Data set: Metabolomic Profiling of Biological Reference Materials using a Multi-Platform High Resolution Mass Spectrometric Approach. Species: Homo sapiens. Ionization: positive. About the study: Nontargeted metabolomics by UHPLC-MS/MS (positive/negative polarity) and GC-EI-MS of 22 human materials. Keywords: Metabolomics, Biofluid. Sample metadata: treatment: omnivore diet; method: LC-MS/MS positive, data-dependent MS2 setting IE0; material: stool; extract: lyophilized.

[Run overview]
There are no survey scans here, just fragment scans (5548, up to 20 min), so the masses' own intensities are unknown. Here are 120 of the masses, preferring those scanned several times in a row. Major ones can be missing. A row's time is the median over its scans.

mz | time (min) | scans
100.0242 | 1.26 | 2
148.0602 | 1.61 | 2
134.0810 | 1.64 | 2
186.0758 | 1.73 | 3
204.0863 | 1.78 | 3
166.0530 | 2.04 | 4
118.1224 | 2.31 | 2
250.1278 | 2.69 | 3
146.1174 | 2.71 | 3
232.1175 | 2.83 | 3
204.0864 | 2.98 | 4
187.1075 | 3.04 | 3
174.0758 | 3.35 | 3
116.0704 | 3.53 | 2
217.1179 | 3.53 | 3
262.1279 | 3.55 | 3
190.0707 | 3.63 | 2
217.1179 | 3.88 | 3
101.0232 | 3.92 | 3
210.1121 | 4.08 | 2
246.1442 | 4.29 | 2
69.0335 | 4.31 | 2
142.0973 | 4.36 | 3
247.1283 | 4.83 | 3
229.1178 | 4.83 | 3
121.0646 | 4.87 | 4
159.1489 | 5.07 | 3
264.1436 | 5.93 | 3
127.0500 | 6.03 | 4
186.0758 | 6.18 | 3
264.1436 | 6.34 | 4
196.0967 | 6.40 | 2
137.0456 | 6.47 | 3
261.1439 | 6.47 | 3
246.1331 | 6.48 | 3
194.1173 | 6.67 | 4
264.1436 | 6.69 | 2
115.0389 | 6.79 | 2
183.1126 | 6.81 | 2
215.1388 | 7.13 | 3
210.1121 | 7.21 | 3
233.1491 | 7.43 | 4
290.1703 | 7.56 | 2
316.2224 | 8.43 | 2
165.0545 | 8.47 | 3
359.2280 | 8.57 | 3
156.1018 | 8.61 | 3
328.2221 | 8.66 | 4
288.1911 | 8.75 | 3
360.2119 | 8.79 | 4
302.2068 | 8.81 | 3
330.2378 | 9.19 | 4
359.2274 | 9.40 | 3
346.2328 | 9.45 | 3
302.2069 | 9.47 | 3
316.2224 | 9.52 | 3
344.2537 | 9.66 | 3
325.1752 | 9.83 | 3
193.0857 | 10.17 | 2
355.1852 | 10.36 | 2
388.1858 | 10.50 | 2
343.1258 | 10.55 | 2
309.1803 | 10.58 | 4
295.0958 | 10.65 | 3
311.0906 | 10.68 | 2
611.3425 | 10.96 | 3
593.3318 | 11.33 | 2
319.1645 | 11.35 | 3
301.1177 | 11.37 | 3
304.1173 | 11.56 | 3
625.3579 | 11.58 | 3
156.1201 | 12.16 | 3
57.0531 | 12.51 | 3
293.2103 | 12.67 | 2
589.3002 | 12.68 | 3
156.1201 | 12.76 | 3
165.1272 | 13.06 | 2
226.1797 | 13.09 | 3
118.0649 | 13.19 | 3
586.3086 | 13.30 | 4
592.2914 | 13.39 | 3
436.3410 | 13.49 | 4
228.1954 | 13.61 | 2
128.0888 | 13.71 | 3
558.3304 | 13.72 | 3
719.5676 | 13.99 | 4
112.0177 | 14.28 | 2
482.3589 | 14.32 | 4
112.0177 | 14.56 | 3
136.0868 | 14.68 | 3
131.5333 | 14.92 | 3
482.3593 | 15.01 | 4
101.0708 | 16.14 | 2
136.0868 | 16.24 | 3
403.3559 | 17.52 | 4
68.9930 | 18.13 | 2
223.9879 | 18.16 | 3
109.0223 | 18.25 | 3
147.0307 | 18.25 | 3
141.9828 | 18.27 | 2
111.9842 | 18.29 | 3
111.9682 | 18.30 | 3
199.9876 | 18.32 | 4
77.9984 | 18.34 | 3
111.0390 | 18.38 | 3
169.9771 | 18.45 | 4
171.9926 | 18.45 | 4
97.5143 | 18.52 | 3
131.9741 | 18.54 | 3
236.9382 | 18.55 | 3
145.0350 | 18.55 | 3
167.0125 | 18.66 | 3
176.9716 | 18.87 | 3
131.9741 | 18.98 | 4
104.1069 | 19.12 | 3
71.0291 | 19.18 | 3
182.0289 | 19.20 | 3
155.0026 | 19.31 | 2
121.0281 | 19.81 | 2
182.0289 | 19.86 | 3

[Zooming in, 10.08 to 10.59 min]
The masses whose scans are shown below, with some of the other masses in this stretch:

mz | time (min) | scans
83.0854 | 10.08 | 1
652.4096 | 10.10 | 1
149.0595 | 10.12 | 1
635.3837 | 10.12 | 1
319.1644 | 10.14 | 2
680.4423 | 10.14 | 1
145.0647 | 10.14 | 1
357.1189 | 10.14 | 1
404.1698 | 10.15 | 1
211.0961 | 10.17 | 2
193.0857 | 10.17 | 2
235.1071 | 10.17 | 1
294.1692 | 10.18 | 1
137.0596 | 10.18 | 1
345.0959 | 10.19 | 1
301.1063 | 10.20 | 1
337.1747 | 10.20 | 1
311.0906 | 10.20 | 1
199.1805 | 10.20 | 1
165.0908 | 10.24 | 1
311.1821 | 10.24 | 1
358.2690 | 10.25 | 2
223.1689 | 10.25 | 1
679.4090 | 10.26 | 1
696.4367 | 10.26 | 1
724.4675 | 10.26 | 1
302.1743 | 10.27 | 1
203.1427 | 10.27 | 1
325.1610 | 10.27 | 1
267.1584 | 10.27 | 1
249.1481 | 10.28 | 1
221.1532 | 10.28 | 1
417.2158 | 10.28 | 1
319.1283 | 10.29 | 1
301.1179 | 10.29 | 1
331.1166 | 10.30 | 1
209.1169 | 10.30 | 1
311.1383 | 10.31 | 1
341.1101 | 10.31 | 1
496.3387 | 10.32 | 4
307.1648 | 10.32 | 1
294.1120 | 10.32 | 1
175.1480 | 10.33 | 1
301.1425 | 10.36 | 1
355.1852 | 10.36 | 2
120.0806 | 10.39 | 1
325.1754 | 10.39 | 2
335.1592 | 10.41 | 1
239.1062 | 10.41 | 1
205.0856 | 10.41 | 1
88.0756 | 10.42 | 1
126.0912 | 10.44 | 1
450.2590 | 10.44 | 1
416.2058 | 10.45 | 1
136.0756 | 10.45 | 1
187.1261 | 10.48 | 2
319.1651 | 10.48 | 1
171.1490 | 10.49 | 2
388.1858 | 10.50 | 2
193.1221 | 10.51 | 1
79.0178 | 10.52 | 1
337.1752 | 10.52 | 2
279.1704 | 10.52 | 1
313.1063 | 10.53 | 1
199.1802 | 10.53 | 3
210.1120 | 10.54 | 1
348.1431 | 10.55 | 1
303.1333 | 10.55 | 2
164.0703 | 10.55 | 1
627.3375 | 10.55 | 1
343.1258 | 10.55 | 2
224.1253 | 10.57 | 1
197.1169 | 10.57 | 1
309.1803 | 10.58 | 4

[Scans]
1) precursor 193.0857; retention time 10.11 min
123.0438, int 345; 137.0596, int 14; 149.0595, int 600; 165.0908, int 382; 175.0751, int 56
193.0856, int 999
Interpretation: The ion is C11H13O3+. Estimated probability 1.00.
Peak assignments:
123.0438: C7H7O2+ (loss of C4H6O)
149.0595: C9H9O2+ (loss of C2H4O)
165.0908: C10H13O2+ (loss of CO)
175.0751: C11H11O2+ (loss of H2O)
193.0856: C11H13O3+ (precursor)

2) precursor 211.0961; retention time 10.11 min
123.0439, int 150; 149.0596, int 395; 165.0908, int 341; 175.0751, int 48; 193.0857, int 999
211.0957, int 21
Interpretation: Likely formula C11H14O4 ([M+H]+, ion C11H15O4+). Estimated probability 1.00.
Chance of each structure for C11H14O4 [M+H]+:
O=C(O)CCCCc1cc(O)cc(O)c1: 0.42
5-34DiHydroxyPhenylValeric acid, O=C(O)CCCCc1ccc(O)c(O)c1: 0.08
none of these: 0.50
Peak assignments:
123.0439: C7H7O2+ (loss of C4H8O2)
149.0596: C9H9O2+ (loss of C2H6O2)
165.0908: C10H13O2+ (loss of CH2O2)
175.0751: C11H11O2+ (loss of 2 H2O)
193.0857: C11H13O3+ (loss of H2O)
211.0957: C11H15O4+ (precursor)

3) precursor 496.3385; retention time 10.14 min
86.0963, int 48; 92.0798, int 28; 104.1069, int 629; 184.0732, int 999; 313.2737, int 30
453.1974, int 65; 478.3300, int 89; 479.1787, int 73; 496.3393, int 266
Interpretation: LPC 16:0, C24H50NO7P, [M+H]+; lysophosphatidylcholine by its class-specific fragments.
Peak assignments:
86.0963: C5H12N+
104.1069: C5H14NO+
184.0732: C5H15NO4P+
478.3300: C24H49NO6P+ (loss of H2O)
496.3393: C24H51NO7P+ (precursor)

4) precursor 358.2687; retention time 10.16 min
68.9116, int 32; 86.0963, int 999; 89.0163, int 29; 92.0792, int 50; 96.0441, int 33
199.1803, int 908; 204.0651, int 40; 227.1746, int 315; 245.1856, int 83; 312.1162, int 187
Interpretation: Likely formula C18H35N3O4 ([M+H]+, ion C18H36N3O4+). Estimated probability 0.97.
Chance of each structure for C18H35N3O4 [M+H]+:
Leu-leu-leu, CC(C)CC(N)C(=O)NC(CC(C)C)C(=O)NC(CC(C)C)C(=O)O: 0.15
Ile-Ile-Ile, CCC(C)C(N)C(=O)NC(C(=O)NC(C(=O)O)C(C)CC)C(C)CC: 0.04
none of these: 0.81
Peak assignments:
86.0963: C5H12N+
199.1803: C11H23N2O+
227.1746: C12H23N2O2+
245.1856: C12H25N2O3+

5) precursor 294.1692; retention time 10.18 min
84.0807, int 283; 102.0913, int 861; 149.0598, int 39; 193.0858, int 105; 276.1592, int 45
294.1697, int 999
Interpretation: The ion is C16H24NO4+. Estimated probability 1.00.
Peak assignments:
84.0807: C5H10N+
102.0913: C5H12NO+
149.0598: C9H9O2+
193.0858: C11H13O3+
276.1592: C16H22NO3+ (loss of H2O)
294.1697: C16H24NO4+ (precursor)

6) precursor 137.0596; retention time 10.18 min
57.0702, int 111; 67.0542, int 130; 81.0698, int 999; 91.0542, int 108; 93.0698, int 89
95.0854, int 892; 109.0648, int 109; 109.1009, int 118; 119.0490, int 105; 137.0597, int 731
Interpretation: The ion is C8H9O2+. Estimated probability 1.00.
Chance of each structure for C8H8O2 [M+H]+:
Phenylacetic acid, O=C(O)Cc1ccccc1: 0.06
3a,4,6,6a-tetrahydropentalene-1,5-dione, O=C1CC2C=CC(=O)C2C1: 0.04
1-methylidene-5,6-dihydro-4H-cyclopenta[c]furan-3-one, C=C1OC(=O)C2=C1CCC2: 0.04
4-oxatricyclo[4.2.1.03,7]non-1-en-5-one, O=C1OC2C=C3CC1C2C3: 0.03
none of these: 0.83
Peak assignments:
67.0542: C5H7+ (loss of C3H2O2)
81.0698: C6H9+ (loss of C2O2)
91.0542: C7H7+ (loss of CH2O2)
93.0698: C7H9+ (loss of CO2)
109.0648: C7H9O+ (loss of CO)
119.0490: C8H7O+ (loss of H2O)
137.0597: C8H9O2+ (precursor)

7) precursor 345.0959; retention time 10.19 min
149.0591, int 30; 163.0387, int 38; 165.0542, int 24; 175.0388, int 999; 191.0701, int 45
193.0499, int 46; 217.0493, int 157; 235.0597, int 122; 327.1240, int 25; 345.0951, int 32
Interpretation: Likely formula C18H16O7 ([M+H]+, ion C18H17O7+). Estimated probability 0.87.
Peak assignments:
175.0388: C10H7O3+
191.0701: C11H11O3+
193.0499: C10H9O4+
217.0493: C12H9O4+
235.0597: C12H11O5+
345.0951: C18H17O7+ (precursor)

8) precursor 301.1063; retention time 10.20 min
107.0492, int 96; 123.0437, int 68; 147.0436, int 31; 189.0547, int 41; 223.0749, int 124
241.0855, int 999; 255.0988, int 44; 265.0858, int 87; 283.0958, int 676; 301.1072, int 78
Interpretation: The ion is C17H17O5+. Estimated probability 0.99.
Chance of each structure for C17H16O5 [M+H]+:
O=C(O)C=Cc1ccc(O)c(O)c1CCc1ccc(O)cc1: 0.06
O=C1CC(c2ccc(O)c(O)c2)C(Cc2ccc(O)cc2)O1 (in silico): 0.04
none of these: 0.90
Peak assignments:
107.0492: C7H7O+
123.0437: C7H7O2+
189.0547: C11H9O3+
223.0749: C15H11O2+ (loss of C2H6O3)
241.0855: C15H13O3+ (loss of C2H4O2)
265.0858: C17H13O3+ (loss of 2 H2O)
283.0958: C17H15O4+ (loss of H2O)
301.1072: C17H17O5+ (precursor)

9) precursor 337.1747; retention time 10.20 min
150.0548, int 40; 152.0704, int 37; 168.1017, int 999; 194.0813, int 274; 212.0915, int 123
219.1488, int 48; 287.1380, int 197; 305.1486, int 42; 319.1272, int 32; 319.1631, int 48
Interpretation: Likely formula C17H24N2O5 ([M+H]+, ion C17H25N2O5+). Estimated probability 0.74.
Peak assignments:
168.1017: C9H14NO2+
194.0813: C10H12NO3+
212.0915: C10H14NO4+
219.1488: C13H19N2O+
287.1380: C16H19N2O3+
305.1486: C16H21N2O4+ (loss of CH4O)

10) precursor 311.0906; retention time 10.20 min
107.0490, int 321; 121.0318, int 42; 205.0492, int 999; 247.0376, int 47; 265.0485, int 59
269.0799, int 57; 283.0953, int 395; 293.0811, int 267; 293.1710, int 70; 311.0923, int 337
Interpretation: The ion is C18H15O5+. Estimated probability 0.99.
Peak assignments:
107.0490: C7H7O+
205.0492: C11H9O4+
265.0485: C16H9O4+ (loss of C2H6O)
269.0799: C16H13O4+ (loss of C2H2O)
283.0953: C17H15O4+ (loss of CO)
293.0811: C18H13O4+ (loss of H2O)
311.0923: C18H15O5+ (precursor)

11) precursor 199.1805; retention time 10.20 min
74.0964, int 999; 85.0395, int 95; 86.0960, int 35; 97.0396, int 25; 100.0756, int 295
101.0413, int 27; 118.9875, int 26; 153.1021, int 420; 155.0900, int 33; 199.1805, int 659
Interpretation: Tentative composition C11H23N2O+. Estimated probability 0.58.
Chance of each structure for C11H22N2O [M+H]+:
3-cyclohexyl-1,1-diethylurea, CCN(CC)C(=O)NC1CCCCC1: 0.43
none of these: 0.57
Peak assignments:
74.0964: C4H12N+
85.0395: C3H5N2O+
100.0756: C5H10NO+ (loss of C6H13N)
199.1805: C11H23N2O+ (precursor)

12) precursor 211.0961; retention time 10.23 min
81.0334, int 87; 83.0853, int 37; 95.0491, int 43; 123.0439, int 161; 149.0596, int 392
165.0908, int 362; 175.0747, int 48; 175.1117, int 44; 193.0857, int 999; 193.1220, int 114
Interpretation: Likely formula C11H14O4 ([M+H]+, ion C11H15O4+). Estimated probability 0.96.
Chance of each structure for C11H14O4 [M+H]+:
O=C(O)CCCCc1cc(O)cc(O)c1: 0.42
5-34DiHydroxyPhenylValeric acid, O=C(O)CCCCc1ccc(O)c(O)c1: 0.08
none of these: 0.50
Peak assignments:
81.0334: C5H5O+
95.0491: C6H7O+
123.0439: C7H7O2+ (loss of C4H8O2)
149.0596: C9H9O2+ (loss of C2H6O2)
165.0908: C10H13O2+ (loss of CH2O2)
175.0747: C11H11O2+ (loss of 2 H2O)
193.0857: C11H13O3+ (loss of H2O)

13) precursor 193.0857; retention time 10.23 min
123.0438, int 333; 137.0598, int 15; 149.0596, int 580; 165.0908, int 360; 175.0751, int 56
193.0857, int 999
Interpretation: Appears at about the same time as scan 2, and together they fit one molecule, C11H14O4, as [M+H]+ there and [M+H-H2O]+ here. The ion is then C11H13O3+.
Peak assignments:
123.0438: C7H7O2+ (loss of C4H6O)
149.0596: C9H9O2+ (loss of C2H4O)
165.0908: C10H13O2+ (loss of CO)
175.0751: C11H11O2+ (loss of H2O)
193.0857: C11H13O3+ (precursor)

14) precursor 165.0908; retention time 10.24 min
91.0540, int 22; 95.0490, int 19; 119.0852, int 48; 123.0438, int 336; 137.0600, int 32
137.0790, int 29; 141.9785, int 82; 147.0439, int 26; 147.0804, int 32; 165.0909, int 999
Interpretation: The ion is C10H13O2+. May be an in-source fragment. Estimated probability 1.00.
Peak assignments:
91.0540: C7H7+ (loss of C3H6O2)
95.0490: C6H7O+ (loss of C4H6O)
119.0852: C9H11+ (loss of CH2O2)
123.0438: C7H7O2+ (loss of C3H6)
137.0600: C8H9O2+ (loss of C2H4)
147.0804: C10H11O+ (loss of H2O)
165.0909: C10H13O2+ (precursor)

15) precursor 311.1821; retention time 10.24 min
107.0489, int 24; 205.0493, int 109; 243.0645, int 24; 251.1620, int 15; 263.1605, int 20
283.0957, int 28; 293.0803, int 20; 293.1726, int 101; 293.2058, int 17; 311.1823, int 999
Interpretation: Precursor loses H2O to 293.1726, C2H4O2 to 251.1620. Low-mass fragments fit 107.0489 C7H7O+.

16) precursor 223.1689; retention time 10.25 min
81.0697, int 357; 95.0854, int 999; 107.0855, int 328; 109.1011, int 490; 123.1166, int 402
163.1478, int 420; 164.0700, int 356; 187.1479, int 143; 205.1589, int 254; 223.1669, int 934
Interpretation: Precursor loses H2O to 205.1589, 2 H2O to 187.1479, C2H4O2 to 163.1478. Formula candidates: C14H23O2+, score 0.96. If C14H23O2+: fragment formulas: 205.1589 C14H21O+, 187.1479 C14H19+, 163.1478 C12H19+, 123.1166 C9H15+, 109.1011 C8H13+, 107.0855 C8H11+, 95.0854 C7H11+, 81.0697 C6H9+.

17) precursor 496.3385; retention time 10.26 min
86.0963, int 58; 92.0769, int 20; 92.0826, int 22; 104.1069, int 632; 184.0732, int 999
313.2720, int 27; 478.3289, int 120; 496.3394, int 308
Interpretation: Level 3: LPC 16:0 | C24H50NO7P | [M+H]+. The spectrum gives chain length, not branching or attachment site.
Peak assignments:
86.0963: C5H12N+
104.1069: C5H14NO+
184.0732: C5H15NO4P+
478.3289: C24H49NO6P+ (loss of H2O)
496.3394: C24H51NO7P+ (precursor)

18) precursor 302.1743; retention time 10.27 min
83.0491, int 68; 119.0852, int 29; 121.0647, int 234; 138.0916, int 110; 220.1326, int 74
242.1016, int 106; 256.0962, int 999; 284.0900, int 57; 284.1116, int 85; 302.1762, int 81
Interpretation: Tentative composition C18H24NO3+. Much of the strong signal is not assigned to this ion.

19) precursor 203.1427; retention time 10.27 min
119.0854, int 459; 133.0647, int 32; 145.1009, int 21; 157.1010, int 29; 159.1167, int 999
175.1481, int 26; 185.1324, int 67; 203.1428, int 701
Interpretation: The ion is C14H19O+. Estimated probability 0.99.
Peak assignments:
119.0854: C9H11+ (loss of C5H8O)
159.1167: C12H15+ (loss of C2H4O)
185.1324: C14H17+ (loss of H2O)
203.1428: C14H19O+ (precursor)

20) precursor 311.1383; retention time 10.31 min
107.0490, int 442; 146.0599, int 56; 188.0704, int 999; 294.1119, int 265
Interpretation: C18H18N2O3, [M+H]+, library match (level 2). SMILES O=C(O)C(Cc1c[nH]c2ccccc12)NCc1ccccc1O.
Peak assignments:
107.0490: C7H7O+
146.0599: C9H8NO+
188.0704: C11H10NO2+
294.1119: C18H16NO3+ (loss of NH3)

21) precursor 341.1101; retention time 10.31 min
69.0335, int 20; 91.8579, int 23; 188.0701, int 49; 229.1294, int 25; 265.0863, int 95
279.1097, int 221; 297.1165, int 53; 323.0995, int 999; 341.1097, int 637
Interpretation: Likely formula C16H18N2O5 ([M+Na]+, ion C16H18N2NaO5+). This ion alone may not settle the call. Estimated probability 0.92.
Peak assignments:
188.0701: C11H10NO2+
279.1097: C15H16N2NaO2+ (loss of CH2O3)
323.0995: C16H16N2NaO4+ (loss of H2O)
341.1097: C16H18N2NaO5+ (precursor)

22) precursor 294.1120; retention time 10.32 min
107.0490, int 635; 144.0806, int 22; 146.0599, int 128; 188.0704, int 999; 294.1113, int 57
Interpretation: Elutes with scan 20, and the two masses fit one molecule, C18H18N2O3, as [M+H]+ there and [M+H-NH3]+ here. That would make the ion C18H16NO3+.
Peak assignments:
107.0490: C7H7O+
146.0599: C9H8NO+
188.0704: C11H10NO2+
294.1113: C18H16NO3+ (precursor)

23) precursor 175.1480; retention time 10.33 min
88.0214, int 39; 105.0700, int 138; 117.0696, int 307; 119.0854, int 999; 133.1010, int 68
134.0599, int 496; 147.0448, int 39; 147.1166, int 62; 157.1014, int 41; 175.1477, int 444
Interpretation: Tentative composition C13H19+. Estimated probability 0.73.
Peak assignments:
105.0700: C8H9+ (loss of C5H10)
117.0696: C9H9+ (loss of C4H10)
119.0854: C9H11+ (loss of C4H8)
133.1010: C10H13+ (loss of C3H6)
147.1166: C11H15+ (loss of C2H4)
175.1477: C13H19+ (precursor)

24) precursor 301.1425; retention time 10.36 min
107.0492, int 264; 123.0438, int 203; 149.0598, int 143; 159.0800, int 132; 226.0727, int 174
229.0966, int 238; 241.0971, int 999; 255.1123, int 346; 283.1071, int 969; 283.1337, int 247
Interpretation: Tentative composition C18H21O4+. May be an in-source fragment. Much of the strong signal is not assigned to this ion.

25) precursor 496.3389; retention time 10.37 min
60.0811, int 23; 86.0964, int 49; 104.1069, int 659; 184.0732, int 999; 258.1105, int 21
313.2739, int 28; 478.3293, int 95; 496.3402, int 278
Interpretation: lysophosphatidylcholine; LPC 16:0; C24H50NO7P; [M+H]+.
Peak assignments:
86.0964: C5H12N+
104.1069: C5H14NO+
184.0732: C5H15NO4P+
478.3293: C24H49NO6P+ (loss of H2O)
496.3402: C24H51NO7P+ (precursor)

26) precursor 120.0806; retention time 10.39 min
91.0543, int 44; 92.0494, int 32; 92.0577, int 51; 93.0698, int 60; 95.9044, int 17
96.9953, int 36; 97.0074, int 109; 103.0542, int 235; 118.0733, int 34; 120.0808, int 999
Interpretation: The ion is C8H10N+. Estimated probability 1.00.
Peak assignments:
91.0543: C7H7+ (loss of CH3N)
92.0494: C6H6N+ (loss of C2H4)
93.0698: C7H9+ (loss of HCN)
103.0542: C8H7+ (loss of NH3)

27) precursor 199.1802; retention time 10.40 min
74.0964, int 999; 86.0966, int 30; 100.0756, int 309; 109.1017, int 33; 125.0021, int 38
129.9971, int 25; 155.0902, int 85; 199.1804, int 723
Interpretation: Likely formula C11H22N2O ([M+H]+, ion C11H23N2O+). Estimated probability 0.93.
Chance of each structure for C11H22N2O [M+H]+:
3-cyclohexyl-1,1-diethylurea, CCN(CC)C(=O)NC1CCCCC1: 0.10
none of these: 0.90
Peak assignments:
74.0964: C4H12N+
100.0756: C5H10NO+ (loss of C6H13N)
199.1804: C11H23N2O+ (precursor)

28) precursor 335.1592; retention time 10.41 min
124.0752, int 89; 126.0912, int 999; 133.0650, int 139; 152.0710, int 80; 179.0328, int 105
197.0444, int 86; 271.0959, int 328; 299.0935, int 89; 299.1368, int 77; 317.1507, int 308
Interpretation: Likely formula C17H22N2O5 ([M+H]+, ion C17H23N2O5+). Estimated probability 0.73.
Peak assignments:
124.0752: C7H10NO+
126.0912: C7H12NO+
133.0650: C9H9O+
152.0710: C8H10NO2+
179.0328: C9H7O4+
197.0444: C9H9O5+
271.0959: C16H15O4+

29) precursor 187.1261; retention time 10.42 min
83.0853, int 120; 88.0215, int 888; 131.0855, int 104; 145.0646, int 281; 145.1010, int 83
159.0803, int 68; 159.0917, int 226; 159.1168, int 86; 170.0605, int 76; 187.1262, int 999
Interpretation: Tentatively 3-cyclohexyl-1,1-dimethylthiourea, CN(C)C(=S)NC1CCCCC1 (C9H18N2S, [M+H]+). A better scan would help confirm this. Estimated probability 0.50.
Chance of each structure for C9H18N2S [M+H]+:
3-cyclohexyl-1,1-dimethylthiourea, CN(C)C(=S)NC1CCCCC1: 0.50
none of these: 0.50
Peak assignments:
83.0853: C6H11+
88.0215: C3H6NS+ (loss of C6H13N)
187.1262: C9H19N2S+ (precursor)

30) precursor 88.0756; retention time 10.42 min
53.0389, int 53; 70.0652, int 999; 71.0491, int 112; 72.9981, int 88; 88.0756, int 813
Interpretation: Likely formula C4H9NO ([M+H]+, ion C4H10NO+). Estimated probability 0.96.
Chance of each structure for C4H9NO [M+H]+:
3-iminobutan-2-ol, CC(=N)C(C)O: 0.10
4-iminobutan-2-ol, CC(O)CC=N: 0.08
4-iminobutan-1-ol, N=CCCCO: 0.05
none of these: 0.77
Peak assignments:
53.0389: C4H5+ (loss of H2O + NH3)
70.0652: C4H8N+ (loss of H2O)
71.0491: C4H7O+ (loss of NH3)
88.0756: C4H10NO+ (precursor)

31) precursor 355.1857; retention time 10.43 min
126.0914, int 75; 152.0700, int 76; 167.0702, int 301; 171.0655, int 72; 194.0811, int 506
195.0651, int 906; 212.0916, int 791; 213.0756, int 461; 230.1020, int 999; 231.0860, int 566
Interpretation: Tentative composition C17H27N2O6+. Estimated probability 0.70.
Peak assignments:
126.0914: C7H12NO+
152.0700: C8H10NO2+
167.0702: C9H11O3+
171.0655: C8H11O4+
194.0811: C10H12NO3+
195.0651: C10H11O4+
212.0916: C10H14NO4+
213.0756: C10H13O5+
230.1020: C10H16NO5+
231.0860: C10H15O6+

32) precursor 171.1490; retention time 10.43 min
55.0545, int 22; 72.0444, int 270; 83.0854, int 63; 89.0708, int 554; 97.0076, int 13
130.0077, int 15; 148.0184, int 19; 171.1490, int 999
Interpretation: Likely formula C9H18N2O ([M+H]+, ion C9H19N2O+). Estimated probability 0.90.
Chance of each structure for C9H18N2O [M+H]+:
3-Cyclohexyl-1,1-dimethylurea, CN(C)C(=O)NC1CCCCC1: 0.28
none of these: 0.72
Peak assignments:
55.0545: C4H7+
72.0444: C3H6NO+ (loss of C6H13N)
83.0854: C6H11+ (loss of C3H8N2O)
89.0708: C3H9N2O+ (loss of C6H10)
171.1490: C9H19N2O+ (precursor)

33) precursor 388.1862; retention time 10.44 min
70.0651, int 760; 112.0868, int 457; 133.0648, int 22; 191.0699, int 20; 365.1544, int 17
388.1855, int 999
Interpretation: Formula candidates: C20H26N3O5+, score 0.90. Top candidate: [M+H]+ of C20H25N3O5. If C20H26N3O5+: assigned ions: 112.0868 C5H10N3+, 70.0651 C4H8N+.

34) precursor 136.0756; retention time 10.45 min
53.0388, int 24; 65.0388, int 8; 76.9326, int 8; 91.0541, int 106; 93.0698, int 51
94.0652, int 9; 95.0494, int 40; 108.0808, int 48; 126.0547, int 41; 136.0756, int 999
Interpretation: The ion is C8H10NO+. Estimated probability 1.00.
Peak assignments:
53.0388: C4H5+ (loss of C4H5NO)
65.0388: C5H5+ (loss of C3H5NO)
91.0541: C7H7+ (loss of CH3NO)
93.0698: C7H9+ (loss of HNCO)
94.0652: C6H8N+ (loss of C2H2O)
95.0494: C6H7O+ (loss of C2H3N)
108.0808: C7H10N+ (loss of CO)
136.0756: C8H10NO+ (precursor)

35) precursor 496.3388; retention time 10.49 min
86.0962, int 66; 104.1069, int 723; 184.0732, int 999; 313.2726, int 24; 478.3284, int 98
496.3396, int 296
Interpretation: [M+H]+ of LPC 16:0, C24H50NO7P (rule-based lipid annotation).
Peak assignments:
86.0962: C5H12N+
104.1069: C5H14NO+
184.0732: C5H15NO4P+
478.3284: C24H49NO6P+ (loss of H2O)
496.3396: C24H51NO7P+ (precursor)

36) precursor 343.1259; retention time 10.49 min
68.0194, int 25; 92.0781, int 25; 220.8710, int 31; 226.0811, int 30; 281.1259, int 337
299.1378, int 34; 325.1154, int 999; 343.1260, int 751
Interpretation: The ion is C16H20N2NaO5+. This ion alone may not settle the call. Estimated probability 0.93.
Peak assignments:
281.1259: C15H18N2NaO2+ (loss of CH2O3)
325.1154: C16H18N2NaO4+ (loss of H2O)
343.1260: C16H20N2NaO5+ (precursor)

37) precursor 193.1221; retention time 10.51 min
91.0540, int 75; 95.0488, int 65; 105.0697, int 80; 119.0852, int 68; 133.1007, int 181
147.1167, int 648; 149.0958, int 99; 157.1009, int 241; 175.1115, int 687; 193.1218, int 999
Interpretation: The ion is C12H17O2+. Estimated probability 1.00.
Peak assignments:
91.0540: C7H7+
95.0488: C6H7O+ (loss of C6H10O)
105.0697: C8H9+ (loss of C4H8O2)
119.0852: C9H11+ (loss of C3H6O2)
133.1007: C10H13+ (loss of C2H4O2)
147.1167: C11H15+ (loss of CH2O2)
149.0958: C10H13O+ (loss of C2H4O)
157.1009: C12H13+ (loss of 2 H2O)
175.1115: C12H15O+ (loss of H2O)
193.1218: C12H17O2+ (precursor)

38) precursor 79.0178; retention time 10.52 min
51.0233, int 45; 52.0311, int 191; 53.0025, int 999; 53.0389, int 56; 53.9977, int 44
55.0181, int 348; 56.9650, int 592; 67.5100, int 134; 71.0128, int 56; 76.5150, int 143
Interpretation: The ion is C5H3O+. May be an in-source fragment.

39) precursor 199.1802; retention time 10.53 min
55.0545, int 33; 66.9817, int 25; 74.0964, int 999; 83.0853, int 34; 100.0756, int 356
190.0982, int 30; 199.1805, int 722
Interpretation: Likely formula C11H22N2O ([M+H]+, ion C11H23N2O+). Estimated probability 0.96. Likely class: Organic carbonic acids and derivatives.
Chance of each structure for C11H22N2O [M+H]+:
3-cyclohexyl-1,1-diethylurea, CCN(CC)C(=O)NC1CCCCC1: 0.20
none of these: 0.80
Peak assignments:
74.0964: C4H12N+
100.0756: C5H10NO+ (loss of C6H13N)
199.1805: C11H23N2O+ (precursor)

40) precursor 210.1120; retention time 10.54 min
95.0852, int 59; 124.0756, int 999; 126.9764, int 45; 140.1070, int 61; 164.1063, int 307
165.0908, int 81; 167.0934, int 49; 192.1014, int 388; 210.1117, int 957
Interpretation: Likely formula C11H15NO3 ([M+H]+, ion C11H16NO3+). Estimated probability 0.77.
Peak assignments:
95.0852: C7H11+
124.0756: C7H10NO+ (loss of C4H6O2)
140.1070: C8H14NO+ (loss of C3H2O2)
164.1063: C10H14NO+ (loss of CH2O2)
165.0908: C10H13O2+ (loss of CH3NO)
192.1014: C11H14NO2+ (loss of H2O)
210.1117: C11H16NO3+ (precursor)

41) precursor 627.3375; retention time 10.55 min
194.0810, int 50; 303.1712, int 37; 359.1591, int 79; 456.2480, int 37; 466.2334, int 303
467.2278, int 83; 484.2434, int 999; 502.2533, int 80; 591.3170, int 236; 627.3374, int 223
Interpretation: Likely formula C33H46N4O8 ([M+H]+, ion C33H47N4O8+). Estimated probability 0.78.
Peak assignments:
194.0810: C10H12NO3+
359.1591: C19H23N2O5+
466.2334: C26H32N3O5+
467.2278: C25H31N4O5+
484.2434: C26H34N3O6+
502.2533: C26H36N3O7+
591.3170: C33H43N4O6+ (loss of 2 H2O)
627.3374: C33H47N4O8+ (precursor)

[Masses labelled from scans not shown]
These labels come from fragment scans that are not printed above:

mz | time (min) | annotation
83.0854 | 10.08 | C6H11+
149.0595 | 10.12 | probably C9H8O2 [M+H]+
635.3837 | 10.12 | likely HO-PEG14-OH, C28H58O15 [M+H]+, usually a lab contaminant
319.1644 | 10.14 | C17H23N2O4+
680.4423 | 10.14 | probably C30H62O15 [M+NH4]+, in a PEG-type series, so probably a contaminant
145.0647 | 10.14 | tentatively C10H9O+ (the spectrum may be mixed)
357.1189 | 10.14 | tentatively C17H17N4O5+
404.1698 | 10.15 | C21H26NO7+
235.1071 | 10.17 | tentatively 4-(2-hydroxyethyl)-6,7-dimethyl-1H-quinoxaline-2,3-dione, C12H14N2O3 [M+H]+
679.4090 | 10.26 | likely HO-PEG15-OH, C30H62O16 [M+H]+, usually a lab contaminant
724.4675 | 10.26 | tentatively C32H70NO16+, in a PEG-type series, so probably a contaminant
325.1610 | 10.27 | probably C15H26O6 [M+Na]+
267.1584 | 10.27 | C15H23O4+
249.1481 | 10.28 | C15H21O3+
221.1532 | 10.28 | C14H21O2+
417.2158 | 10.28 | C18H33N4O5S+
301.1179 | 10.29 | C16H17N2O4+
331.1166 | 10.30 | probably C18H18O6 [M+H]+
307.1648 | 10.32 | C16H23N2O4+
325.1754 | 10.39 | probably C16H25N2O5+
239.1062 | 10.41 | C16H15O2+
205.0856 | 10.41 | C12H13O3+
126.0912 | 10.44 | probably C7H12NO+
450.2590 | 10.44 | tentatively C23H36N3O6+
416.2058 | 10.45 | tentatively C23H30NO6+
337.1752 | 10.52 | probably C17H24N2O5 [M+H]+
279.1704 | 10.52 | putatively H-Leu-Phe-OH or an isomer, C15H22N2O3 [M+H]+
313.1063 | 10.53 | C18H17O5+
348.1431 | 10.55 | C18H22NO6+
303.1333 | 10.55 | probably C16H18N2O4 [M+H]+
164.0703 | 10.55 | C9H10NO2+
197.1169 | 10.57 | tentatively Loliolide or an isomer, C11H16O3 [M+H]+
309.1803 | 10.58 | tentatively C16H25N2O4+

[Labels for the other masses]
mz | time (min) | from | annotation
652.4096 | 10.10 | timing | probably [M+NH4]+ of the molecule that gives 635.3837 (likely HO-PEG14-OH), usually a lab contaminant
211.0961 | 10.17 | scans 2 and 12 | probably C11H14O4 [M+H]+
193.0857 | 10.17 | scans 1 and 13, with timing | probably [M+H-H2O]+ of the molecule that gives 211.0961 (C11H14O4)
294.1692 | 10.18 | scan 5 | C16H24NO4+
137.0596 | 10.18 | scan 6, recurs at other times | C8H9O2+ (perhaps background, or a peak's tail)
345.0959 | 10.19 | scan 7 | probably C18H16O7 [M+H]+
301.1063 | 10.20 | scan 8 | C17H17O5+
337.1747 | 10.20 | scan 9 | probably C17H24N2O5 [M+H]+
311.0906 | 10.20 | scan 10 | C18H15O5+
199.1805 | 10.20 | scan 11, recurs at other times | tentatively C11H23N2O+ (perhaps background, or a peak's tail)
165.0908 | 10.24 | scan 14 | C10H13O2+
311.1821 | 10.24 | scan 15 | no label
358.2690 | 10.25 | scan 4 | probably C18H35N3O4 [M+H]+
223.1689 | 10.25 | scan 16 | no label
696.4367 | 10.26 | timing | probably [M+NH4]+ of the molecule that gives 679.4090 (likely HO-PEG15-OH), usually a lab contaminant
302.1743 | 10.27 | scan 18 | tentatively C18H24NO3+ (the spectrum may be mixed)
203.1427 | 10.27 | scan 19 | C14H19O+
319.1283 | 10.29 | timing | probably [M+H]+ of the molecule that gives 341.1101 (C16H18N2O5)
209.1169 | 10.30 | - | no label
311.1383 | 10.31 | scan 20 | putatively O=C(O)C(Cc1c[nH]c2ccccc12)NCc1ccccc1O, C18H18N2O3 [M+H]+
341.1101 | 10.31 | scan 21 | probably C16H18N2O5 [M+Na]+
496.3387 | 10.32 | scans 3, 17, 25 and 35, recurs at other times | LPC 16:0, C24H50NO7P [M+H]+ (perhaps background, or a peak's tail)
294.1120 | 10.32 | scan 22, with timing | probably [M+H-NH3]+ of the molecule that gives 311.1383 (putatively O=C(O)C(Cc1c[nH]c2ccccc12)NCc1ccccc1O)
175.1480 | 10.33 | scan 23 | tentatively C13H19+
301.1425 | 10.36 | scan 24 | tentatively C18H21O4+ (the spectrum may be mixed)
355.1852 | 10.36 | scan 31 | tentatively C17H27N2O6+
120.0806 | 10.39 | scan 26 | C8H10N+
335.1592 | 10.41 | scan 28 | probably C17H22N2O5 [M+H]+
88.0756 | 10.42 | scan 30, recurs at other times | probably C4H9NO [M+H]+ (perhaps background, or a peak's tail)
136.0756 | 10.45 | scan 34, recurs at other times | C8H10NO+ (perhaps background, or a peak's tail)
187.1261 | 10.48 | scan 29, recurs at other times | tentatively 3-cyclohexyl-1,1-dimethylthiourea, C9H18N2S [M+H]+ (perhaps background, or a peak's tail)
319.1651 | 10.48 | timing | probably [M+H-H2O]+ of the molecule that gives 337.1752 (C17H24N2O5)
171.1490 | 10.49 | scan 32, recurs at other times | probably C9H18N2O [M+H]+ (perhaps background, or a peak's tail)
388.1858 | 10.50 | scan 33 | no label
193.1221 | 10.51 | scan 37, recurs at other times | C12H17O2+ (perhaps background, or a peak's tail)
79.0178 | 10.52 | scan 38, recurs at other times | probably C5H3O+ (perhaps background, or a peak's tail)
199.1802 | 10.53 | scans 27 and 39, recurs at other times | probably C11H22N2O [M+H]+ (perhaps background, or a peak's tail)
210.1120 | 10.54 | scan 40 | probably C11H15NO3 [M+H]+
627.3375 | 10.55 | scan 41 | probably C33H46N4O8 [M+H]+
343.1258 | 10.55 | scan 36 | probably C16H20N2NaO5+
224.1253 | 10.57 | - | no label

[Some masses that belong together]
- At 10.12 min, 2 masses probably come from one molecule, likely HO-PEG14-OH (C28H58O15), usually a lab contaminant: 635.3837 [M+H]+ and 652.4096 [M+NH4]+.
- At 10.17 min, 2 masses probably come from one molecule, C11H14O4: 211.0961 [M+H]+ and 193.0857 [M+H-H2O]+.
- At 10.26 min, 2 masses probably come from one molecule, likely HO-PEG15-OH (C30H62O16), usually a lab contaminant: 679.4090 [M+H]+ and 696.4367 [M+NH4]+.
- At 10.31 min, 2 masses probably come from one molecule, putatively O=C(O)C(Cc1c[nH]c2ccccc12)NCc1ccccc1O (C18H18N2O3): 311.1383 [M+H]+ and 294.1120 [M+H-NH3]+.
- At 10.31 min, 2 masses probably come from one molecule, C16H18N2O5: 341.1101 [M+Na]+ and 319.1283 [M+H]+.
- At 10.52 min, 2 masses probably come from one molecule, C17H24N2O5: 337.1752 [M+H]+ and 319.1651 [M+H-H2O]+.